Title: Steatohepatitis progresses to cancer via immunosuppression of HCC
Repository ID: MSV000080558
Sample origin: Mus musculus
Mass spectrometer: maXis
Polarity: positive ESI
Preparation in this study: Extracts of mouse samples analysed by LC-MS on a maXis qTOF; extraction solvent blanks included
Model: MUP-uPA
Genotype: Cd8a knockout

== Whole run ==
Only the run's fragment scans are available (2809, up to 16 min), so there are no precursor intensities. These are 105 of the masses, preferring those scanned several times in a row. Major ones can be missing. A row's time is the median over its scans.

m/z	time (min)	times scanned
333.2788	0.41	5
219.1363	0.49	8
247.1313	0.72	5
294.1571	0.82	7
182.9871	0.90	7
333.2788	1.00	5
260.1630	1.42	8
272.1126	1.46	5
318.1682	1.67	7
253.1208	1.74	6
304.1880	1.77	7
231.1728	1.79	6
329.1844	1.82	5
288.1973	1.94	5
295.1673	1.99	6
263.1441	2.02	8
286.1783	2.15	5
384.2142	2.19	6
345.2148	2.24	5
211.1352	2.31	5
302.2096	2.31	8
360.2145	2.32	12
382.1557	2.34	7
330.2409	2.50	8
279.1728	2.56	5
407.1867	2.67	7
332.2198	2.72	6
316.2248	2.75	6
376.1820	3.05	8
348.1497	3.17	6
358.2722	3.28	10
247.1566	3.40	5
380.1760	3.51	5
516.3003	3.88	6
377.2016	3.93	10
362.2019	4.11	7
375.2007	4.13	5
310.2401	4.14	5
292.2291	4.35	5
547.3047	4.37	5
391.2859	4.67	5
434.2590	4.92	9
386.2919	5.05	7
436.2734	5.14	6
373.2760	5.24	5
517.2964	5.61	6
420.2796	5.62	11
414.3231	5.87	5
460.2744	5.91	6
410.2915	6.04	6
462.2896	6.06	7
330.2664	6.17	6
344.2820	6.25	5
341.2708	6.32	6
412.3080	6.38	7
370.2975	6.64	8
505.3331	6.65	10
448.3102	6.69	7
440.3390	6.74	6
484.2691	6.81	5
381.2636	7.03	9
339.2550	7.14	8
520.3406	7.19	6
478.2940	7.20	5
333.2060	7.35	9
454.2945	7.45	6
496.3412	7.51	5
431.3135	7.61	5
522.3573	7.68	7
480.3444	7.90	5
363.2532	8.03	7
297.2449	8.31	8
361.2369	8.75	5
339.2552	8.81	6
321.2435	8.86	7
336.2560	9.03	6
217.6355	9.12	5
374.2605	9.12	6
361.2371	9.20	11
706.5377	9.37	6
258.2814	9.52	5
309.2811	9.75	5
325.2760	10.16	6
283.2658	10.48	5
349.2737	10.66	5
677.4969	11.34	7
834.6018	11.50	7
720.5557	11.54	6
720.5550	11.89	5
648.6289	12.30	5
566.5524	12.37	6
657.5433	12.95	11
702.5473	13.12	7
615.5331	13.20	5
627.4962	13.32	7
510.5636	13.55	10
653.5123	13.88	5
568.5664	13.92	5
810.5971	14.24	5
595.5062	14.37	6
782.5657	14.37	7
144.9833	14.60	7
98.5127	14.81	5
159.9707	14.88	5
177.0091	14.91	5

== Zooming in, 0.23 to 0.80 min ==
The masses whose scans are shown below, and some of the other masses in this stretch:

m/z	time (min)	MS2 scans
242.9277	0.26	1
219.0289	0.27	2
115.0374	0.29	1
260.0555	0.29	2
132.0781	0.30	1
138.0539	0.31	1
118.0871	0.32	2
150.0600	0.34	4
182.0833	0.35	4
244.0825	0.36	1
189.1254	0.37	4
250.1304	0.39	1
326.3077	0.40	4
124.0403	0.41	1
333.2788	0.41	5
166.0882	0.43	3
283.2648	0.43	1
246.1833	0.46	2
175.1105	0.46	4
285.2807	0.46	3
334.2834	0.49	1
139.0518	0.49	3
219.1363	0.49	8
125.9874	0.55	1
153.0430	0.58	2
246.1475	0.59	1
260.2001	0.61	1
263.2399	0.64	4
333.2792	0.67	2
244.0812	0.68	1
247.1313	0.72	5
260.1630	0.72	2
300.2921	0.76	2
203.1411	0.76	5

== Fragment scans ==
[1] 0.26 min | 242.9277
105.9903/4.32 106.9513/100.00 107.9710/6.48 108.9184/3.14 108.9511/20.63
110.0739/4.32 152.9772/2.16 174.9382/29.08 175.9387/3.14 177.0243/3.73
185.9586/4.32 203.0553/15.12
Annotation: Reads as inorganic or metal-containing ion.

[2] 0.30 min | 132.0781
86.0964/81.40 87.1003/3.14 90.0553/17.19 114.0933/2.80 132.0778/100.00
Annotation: Ion formula probably C4H10N3O2+. This scan alone may not settle the call.

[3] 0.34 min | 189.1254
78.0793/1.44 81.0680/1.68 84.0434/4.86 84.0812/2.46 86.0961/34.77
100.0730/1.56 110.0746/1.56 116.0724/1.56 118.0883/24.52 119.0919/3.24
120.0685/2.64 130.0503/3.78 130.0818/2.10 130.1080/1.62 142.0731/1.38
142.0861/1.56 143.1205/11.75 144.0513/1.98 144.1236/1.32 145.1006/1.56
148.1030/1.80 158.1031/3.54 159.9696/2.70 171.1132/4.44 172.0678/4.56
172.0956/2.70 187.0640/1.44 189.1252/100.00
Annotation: Ion C8H17N2O3+, likely [M+H]+ of C8H16N2O3; structure open. Likely class: Carboxylic acids and derivatives.
Fragment ions:
189.1252: C8H17N2O3+ (precursor)
171.1132: C8H15N2O2+ loss of H2O
143.1205: C7H15N2O+ loss of CH2O2
142.0861: C7H12NO2+ loss of CH5NO
130.0503: C5H8NO3+ loss of C3H9N
118.0883: C5H12NO2+ loss of C3H5NO
116.0724: C5H10NO2+ loss of C3H7NO
86.0961: C5H12N+
84.0812: C5H10N+
84.0434: C4H6NO+

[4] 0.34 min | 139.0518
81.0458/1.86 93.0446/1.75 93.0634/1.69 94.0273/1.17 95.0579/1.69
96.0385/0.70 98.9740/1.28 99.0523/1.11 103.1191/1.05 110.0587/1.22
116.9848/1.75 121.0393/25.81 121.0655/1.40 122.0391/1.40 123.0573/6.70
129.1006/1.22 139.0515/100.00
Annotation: [M+H]+ of C6H6N2O2; best candidate, uncertain: Urocanic acid, O=C(O)C=Cc1cnc[nH]1. This scan alone may not settle the call.
Fragment ions:
139.0515: C6H7N2O2+ (precursor)
121.0393: C6H5N2O+ loss of H2O
93.0446: C5H5N2+ loss of CH2O2
81.0458: C4H5N2+ loss of C2H2O2
Ranked candidates for C6H6N2O2 [M+H]+:
Urocanic acid, O=C(O)C=Cc1cnc[nH]1: 0.65
2-(1H-pyrimidin-6-ylidene)acetic acid, O=C(O)C=C1C=CN=CN1: 0.04
none of these: 0.31

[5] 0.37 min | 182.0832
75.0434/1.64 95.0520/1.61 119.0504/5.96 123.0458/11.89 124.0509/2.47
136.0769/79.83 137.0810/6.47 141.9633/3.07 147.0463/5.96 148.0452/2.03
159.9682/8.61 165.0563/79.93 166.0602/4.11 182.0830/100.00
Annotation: Ion C9H12NO3+, likely [M+H]+ of C9H11NO3; structure open.
Fragment ions:
182.0830: C9H12NO3+ (precursor)
165.0563: C9H9O3+ loss of NH3
147.0463: C9H7O2+ loss of H2O + NH3
136.0769: C8H10NO+ loss of CH2O2
123.0458: C7H7O2+ loss of C2H5NO
119.0504: C8H7O+ loss of CH5NO2
Ranked candidates for C9H11NO3 [M+H]+:
Tyrosine, NC(Cc1ccc(O)cc1)C(=O)O: 0.15
o-Tyrosine, NC(Cc1ccccc1O)C(=O)O: 0.04
none of these: 0.81

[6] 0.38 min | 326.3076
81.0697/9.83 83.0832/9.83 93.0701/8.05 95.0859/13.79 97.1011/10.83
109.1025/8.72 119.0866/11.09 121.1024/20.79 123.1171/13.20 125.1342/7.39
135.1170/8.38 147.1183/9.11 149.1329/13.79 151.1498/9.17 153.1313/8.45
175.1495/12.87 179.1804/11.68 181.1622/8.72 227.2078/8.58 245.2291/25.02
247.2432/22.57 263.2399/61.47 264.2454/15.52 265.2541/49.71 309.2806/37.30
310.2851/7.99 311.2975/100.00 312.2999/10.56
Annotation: The ion is C20H40NO2+.
Fragment ions:
309.2806: C20H37O2+ loss of NH3
265.2541: C18H33O+ loss of C2H7NO
263.2399: C18H31O+
247.2432: C18H31+
245.2291: C18H29+
179.1804: C13H23+
175.1495: C13H19+
151.1498: C11H19+
149.1329: C11H17+
147.1183: C11H15+
135.1170: C10H15+
125.1342: C9H17+
123.1171: C9H15+
121.1024: C9H13+
119.0866: C9H11+
109.1025: C8H13+
97.1011: C7H13+
95.0859: C7H11+
93.0701: C7H9+
81.0697: C6H9+

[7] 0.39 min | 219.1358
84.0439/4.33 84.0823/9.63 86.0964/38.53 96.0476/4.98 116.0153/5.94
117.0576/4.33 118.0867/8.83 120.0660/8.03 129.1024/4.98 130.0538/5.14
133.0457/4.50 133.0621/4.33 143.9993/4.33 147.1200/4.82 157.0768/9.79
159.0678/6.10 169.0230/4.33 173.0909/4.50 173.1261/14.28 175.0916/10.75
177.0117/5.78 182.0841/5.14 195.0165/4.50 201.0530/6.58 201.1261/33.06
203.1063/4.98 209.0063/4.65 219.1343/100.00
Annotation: Ion C9H19N2O4+, likely [M+H]+ of C9H18N2O4; structure open. This scan alone may not settle the call.
Fragment ions:
219.1343: C9H19N2O4+ (precursor)
203.1063: C8H15N2O4+ loss of CH4
201.1261: C9H17N2O3+ loss of H2O
159.0678: C7H11O4+ loss of C2H8N2
133.0621: C4H9N2O3+ loss of C5H10O
129.1024: C6H13N2O+ loss of C3H6O3
120.0660: C4H10NO3+ loss of C5H9NO
118.0867: C5H12NO2+
86.0964: C5H12N+
84.0823: C5H10N+
84.0439: C4H6NO+

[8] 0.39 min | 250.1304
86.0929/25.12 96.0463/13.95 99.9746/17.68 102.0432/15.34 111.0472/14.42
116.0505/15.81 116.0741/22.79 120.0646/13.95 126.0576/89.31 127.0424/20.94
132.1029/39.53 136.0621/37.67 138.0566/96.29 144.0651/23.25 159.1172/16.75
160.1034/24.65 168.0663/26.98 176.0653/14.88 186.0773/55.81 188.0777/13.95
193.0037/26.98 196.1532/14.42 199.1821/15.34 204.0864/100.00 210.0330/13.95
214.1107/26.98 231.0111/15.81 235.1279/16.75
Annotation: Ion C10H20NO6+, likely [M+H]+ of C10H19NO6; structure open. This scan alone may not settle the call.
Fragment ions:
214.1107: C10H16NO4+ loss of 2 H2O
204.0864: C8H14NO5+ loss of C2H6O
186.0773: C8H12NO4+
168.0663: C8H10NO3+
144.0651: C6H10NO3+
138.0566: C7H8NO2+
136.0621: C4H10NO4+
132.1029: C6H14NO2+
126.0576: C6H8NO2+
120.0646: C4H10NO3+
116.0505: C8H6N+
96.0463: C5H6NO+
Ranked candidates for C10H19NO6 [M+H]+:
CCOC1OC(CO)C(O)C(O)C1NC(C)=O: 0.27
COC1OC(CO)C(O)C(OC)C1NC(C)=O: 0.06
none of these: 0.67

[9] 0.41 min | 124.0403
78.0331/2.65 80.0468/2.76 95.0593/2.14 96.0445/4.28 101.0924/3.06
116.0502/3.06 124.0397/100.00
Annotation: [M+H]+ of C6H5NO2; best candidate, uncertain: nicotinic acid, O=C(O)c1cccnc1.

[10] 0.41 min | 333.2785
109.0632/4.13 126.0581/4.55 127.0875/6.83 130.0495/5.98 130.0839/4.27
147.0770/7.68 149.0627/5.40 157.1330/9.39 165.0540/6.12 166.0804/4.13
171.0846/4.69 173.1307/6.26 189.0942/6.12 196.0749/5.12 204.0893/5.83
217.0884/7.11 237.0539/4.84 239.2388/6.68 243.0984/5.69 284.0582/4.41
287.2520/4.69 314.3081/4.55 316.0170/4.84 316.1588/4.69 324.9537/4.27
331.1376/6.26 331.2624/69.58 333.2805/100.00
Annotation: Ion formula probably C22H37O2+. This scan alone may not settle the call.

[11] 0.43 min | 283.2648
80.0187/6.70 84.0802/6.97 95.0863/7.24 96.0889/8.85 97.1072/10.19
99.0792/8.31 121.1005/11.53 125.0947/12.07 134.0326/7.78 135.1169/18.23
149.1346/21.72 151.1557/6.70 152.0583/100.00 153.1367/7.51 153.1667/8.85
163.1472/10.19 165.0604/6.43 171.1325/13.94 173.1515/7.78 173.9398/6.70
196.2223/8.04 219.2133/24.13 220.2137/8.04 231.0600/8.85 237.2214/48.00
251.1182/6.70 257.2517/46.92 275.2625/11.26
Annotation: Ion formula probably C18H35O2+.
Fragment ions:
257.2517: C16H33O2+ loss of C2H2
237.2214: C16H29O+ loss of C2H6O
219.2133: C16H27+
153.1667: C11H21+
149.1346: C11H17+
135.1169: C10H15+
121.1005: C9H13+
99.0792: C6H11O+
95.0863: C7H11+

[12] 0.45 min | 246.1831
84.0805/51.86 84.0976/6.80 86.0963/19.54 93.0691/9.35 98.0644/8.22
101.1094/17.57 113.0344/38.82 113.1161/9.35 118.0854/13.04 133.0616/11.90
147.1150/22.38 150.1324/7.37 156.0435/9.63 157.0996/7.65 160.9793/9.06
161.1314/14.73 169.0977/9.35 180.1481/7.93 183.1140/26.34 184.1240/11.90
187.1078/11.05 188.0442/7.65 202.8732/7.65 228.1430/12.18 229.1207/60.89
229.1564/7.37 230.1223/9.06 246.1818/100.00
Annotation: Ion formula probably C11H24N3O3+. This scan alone may not settle the call.
Fragment ions:
246.1818: C11H24N3O3+ (precursor)
229.1564: C11H21N2O3+ loss of NH3
187.1078: C8H15N2O3+ loss of C3H9N
183.1140: C9H15N2O2+
169.0977: C8H13N2O2+
161.1314: C7H17N2O2+ loss of C4H7NO
157.0996: C7H13N2O2+ loss of C4H11NO
147.1150: C6H15N2O2+ loss of C5H9NO
133.0616: C4H9N2O3+
118.0854: C5H12NO2+
113.0344: C4H5N2O2+
101.1094: C5H13N2+
93.0691: C7H9+
86.0963: C5H12N+
84.0805: C5H10N+
Ranked candidates for C11H23N3O3 [M+H]+:
Valyllysine, CC(C)C(N)C(=O)NC(CCCCN)C(=O)O: 0.12
Lysylvaline, CC(C)C(NC(=O)C(N)CCCCN)C(=O)O: 0.05
2-amino-6-(5-aminopentanoylamino)hexanoic acid, NCCCCC(=O)NCCCCC(N)C(=O)O: 0.04
none of these: 0.79

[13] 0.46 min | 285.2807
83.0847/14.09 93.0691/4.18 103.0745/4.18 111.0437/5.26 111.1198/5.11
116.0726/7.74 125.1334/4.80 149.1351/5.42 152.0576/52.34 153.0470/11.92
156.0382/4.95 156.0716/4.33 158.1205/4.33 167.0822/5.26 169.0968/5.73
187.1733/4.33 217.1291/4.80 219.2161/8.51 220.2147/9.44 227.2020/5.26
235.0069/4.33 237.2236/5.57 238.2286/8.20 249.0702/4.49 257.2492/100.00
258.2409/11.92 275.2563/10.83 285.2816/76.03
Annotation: Tentatively ethyl hexadecanoate, CCCCCCCCCCCCCCCC(=O)OCC or a related isomer (C18H36O2, [M+H]+).
Fragment ions:
285.2816: C18H37O2+ (precursor)
257.2492: C16H33O2+ loss of C2H4
237.2236: C16H29O+
227.2020: C14H27O2+ loss of C4H10
149.1351: C11H17+
125.1334: C9H17+
103.0745: C5H11O2+
93.0691: C7H9+
83.0847: C6H11+
Ranked candidates for C18H36O2 [M+H]+:
ethyl hexadecanoate, CCCCCCCCCCCCCCCC(=O)OCC: 0.22
none of these: 0.78

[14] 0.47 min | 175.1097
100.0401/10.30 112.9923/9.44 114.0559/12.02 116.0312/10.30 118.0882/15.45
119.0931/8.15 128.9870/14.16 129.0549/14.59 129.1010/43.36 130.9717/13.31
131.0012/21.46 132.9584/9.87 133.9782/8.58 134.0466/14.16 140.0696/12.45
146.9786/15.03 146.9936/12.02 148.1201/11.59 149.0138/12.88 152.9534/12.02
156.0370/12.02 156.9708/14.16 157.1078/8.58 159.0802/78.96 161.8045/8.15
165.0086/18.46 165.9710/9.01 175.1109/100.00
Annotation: Ion formula probably C7H15N2O3+. This scan alone may not settle the call.

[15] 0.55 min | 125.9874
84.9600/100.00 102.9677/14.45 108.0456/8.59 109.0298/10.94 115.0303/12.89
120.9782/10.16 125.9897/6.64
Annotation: Reads as inorganic or metal-containing ion.

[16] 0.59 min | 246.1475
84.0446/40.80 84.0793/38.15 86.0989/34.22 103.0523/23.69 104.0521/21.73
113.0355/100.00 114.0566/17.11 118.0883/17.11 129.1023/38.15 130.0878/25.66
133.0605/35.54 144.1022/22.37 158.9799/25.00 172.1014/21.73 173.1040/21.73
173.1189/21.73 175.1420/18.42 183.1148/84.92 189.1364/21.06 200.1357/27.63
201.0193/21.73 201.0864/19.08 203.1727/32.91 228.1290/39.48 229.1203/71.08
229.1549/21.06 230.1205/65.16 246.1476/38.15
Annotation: Ion C10H20N3O4+, likely [M+H]+ of C10H19N3O4; structure open. This scan alone may not settle the call.
Fragment ions:
246.1476: C10H20N3O4+ (precursor)
229.1203: C10H17N2O4+ loss of NH3
201.0864: C8H13N2O4+ loss of C2H7N
183.1148: C9H15N2O2+ loss of CH5NO2
173.1189: C9H17O3+ loss of CH3N3O
144.1022: C7H14NO2+
133.0605: C4H9N2O3+
130.0878: C6H12NO2+
129.1023: C6H13N2O+
118.0883: C5H12NO2+
114.0566: C5H8NO2+
113.0355: C4H5N2O2+
103.0523: C3H7N2O2+
86.0989: C5H12N+
84.0446: C4H6NO+

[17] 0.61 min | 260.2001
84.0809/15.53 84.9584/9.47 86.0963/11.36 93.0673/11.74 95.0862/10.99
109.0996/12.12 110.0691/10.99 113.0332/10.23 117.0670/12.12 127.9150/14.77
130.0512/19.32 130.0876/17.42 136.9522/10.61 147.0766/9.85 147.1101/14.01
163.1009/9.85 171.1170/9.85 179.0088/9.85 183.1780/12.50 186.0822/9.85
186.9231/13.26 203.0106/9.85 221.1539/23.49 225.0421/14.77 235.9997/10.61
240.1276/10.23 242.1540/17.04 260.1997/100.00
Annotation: Ion formula probably C12H26N3O3+. This scan alone may not settle the call.

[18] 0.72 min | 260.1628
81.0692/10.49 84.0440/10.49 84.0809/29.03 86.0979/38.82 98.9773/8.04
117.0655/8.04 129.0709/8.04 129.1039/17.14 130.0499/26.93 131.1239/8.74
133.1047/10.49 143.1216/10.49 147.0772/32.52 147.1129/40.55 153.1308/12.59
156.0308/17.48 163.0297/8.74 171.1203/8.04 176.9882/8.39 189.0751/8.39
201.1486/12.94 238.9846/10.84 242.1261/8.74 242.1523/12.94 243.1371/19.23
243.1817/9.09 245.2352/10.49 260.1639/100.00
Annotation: Ion formula probably C11H22N3O4+. This scan alone may not settle the call.
Fragment ions:
260.1639: C11H22N3O4+ (precursor)
243.1371: C11H19N2O4+ loss of NH3
242.1523: C11H20N3O3+ loss of H2O
147.1129: C6H15N2O2+
147.0772: C5H11N2O3+
130.0499: C5H8NO3+
129.1039: C6H13N2O+
129.0709: C10H9+
117.0655: C4H9N2O2+
86.0979: C5H12N+
84.0809: C5H10N+
84.0440: C4H6NO+
81.0692: C6H9+
Ranked candidates for C11H21N3O4 [M+H]+:
leucyl-glutamine, CC(C)CC(N)C(=O)NC(CCC(N)=O)C(=O)O: 0.10
5-amino-4-[[(2S)-2-aminohexanoyl]amino]-5-oxopentanoic acid, CCCCC(N)C(=O)NC(CCC(=O)O)C(N)=O: 0.03
none of these: 0.87

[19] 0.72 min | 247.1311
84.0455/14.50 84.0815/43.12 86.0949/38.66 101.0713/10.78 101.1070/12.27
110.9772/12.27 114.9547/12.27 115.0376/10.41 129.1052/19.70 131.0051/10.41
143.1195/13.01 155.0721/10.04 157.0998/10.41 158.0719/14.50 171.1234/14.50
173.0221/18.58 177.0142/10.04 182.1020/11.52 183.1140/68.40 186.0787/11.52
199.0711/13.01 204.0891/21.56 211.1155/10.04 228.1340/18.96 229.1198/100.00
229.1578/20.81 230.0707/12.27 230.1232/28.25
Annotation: Ion C10H19N2O5+, likely [M+H]+ of C10H18N2O5; structure open. This scan alone may not settle the call.
Fragment ions:
229.1198: C10H17N2O4+ loss of H2O
204.0891: C8H14NO5+ loss of C2H5N
199.0711: C8H11N2O4+
186.0787: C8H12NO4+ loss of C2H7NO
183.1140: C9H15N2O2+ loss of CH2O2 + H2O
182.1020: C6H16NO5+ loss of C4H3N
157.0998: C7H13N2O2+ loss of C3H6O3
155.0721: C8H11O3+ loss of C2H8N2O2
143.1195: C7H15N2O+
101.1070: C5H13N2+
101.0713: C4H9N2O+
84.0815: C5H10N+
84.0455: C4H6NO+
Ranked candidates for C10H18N2O5 [M+H]+:
2-amino-5-[[(1S)-1-carboxybutyl]amino]-5-oxopentanoic acid, CCCC(NC(=O)CCC(N)C(=O)O)C(=O)O: 0.24
gamma-glutamylvaline, CC(C)C(NC(=O)CCC(N)C(=O)O)C(=O)O: 0.21
none of these: 0.55

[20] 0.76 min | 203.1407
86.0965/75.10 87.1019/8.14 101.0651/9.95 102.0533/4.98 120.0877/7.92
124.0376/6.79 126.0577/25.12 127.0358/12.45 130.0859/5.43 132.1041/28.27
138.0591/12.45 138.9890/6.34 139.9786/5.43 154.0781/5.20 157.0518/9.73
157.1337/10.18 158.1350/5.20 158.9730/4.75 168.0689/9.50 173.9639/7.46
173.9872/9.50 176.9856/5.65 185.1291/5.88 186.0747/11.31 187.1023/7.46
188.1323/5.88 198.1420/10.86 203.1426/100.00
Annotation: Ion formula probably C9H19N2O3+.

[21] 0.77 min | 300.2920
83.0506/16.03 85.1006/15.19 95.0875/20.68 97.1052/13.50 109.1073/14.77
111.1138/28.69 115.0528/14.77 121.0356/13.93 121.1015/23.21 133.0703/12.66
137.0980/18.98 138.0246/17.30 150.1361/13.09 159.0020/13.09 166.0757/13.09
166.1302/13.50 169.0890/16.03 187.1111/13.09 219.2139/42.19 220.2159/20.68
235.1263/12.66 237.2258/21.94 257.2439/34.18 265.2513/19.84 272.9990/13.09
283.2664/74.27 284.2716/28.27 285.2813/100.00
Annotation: Ion formula probably C18H38NO2+.

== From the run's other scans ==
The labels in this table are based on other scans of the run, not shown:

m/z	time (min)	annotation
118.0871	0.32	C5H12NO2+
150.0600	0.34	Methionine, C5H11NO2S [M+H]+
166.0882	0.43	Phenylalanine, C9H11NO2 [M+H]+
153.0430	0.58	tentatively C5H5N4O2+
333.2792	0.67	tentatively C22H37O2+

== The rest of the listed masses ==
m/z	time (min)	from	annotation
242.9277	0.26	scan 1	probably an inorganic or metal-containing ion
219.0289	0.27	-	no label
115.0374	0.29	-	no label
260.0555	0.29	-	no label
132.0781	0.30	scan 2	tentatively C4H10N3O2+
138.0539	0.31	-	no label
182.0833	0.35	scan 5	probably C9H11NO3 [M+H]+
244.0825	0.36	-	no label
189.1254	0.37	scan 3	probably C8H16N2O3 [M+H]+
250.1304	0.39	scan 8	probably C10H19NO6 [M+H]+
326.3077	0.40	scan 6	C20H40NO2+
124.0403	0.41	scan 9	tentatively nicotinic acid, C6H5NO2 [M+H]+
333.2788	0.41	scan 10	tentatively C22H37O2+
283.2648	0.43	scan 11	tentatively C18H35O2+
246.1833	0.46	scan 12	tentatively C11H24N3O3+
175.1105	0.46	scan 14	tentatively C7H15N2O3+
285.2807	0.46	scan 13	tentatively ethyl hexadecanoate or an isomer, C18H36O2 [M+H]+
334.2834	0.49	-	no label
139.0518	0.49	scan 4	tentatively Urocanic acid, C6H6N2O2 [M+H]+
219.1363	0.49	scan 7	probably C9H18N2O4 [M+H]+
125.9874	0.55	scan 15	probably an inorganic or metal-containing ion
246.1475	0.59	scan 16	probably C10H19N3O4 [M+H]+
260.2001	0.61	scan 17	tentatively C12H26N3O3+
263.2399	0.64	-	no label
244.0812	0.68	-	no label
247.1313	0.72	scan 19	probably C10H18N2O5 [M+H]+
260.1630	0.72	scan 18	tentatively C11H22N3O4+
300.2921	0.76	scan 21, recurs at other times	tentatively C18H38NO2+ (perhaps background, or a peak's tail)
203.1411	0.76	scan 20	tentatively C9H19N2O3+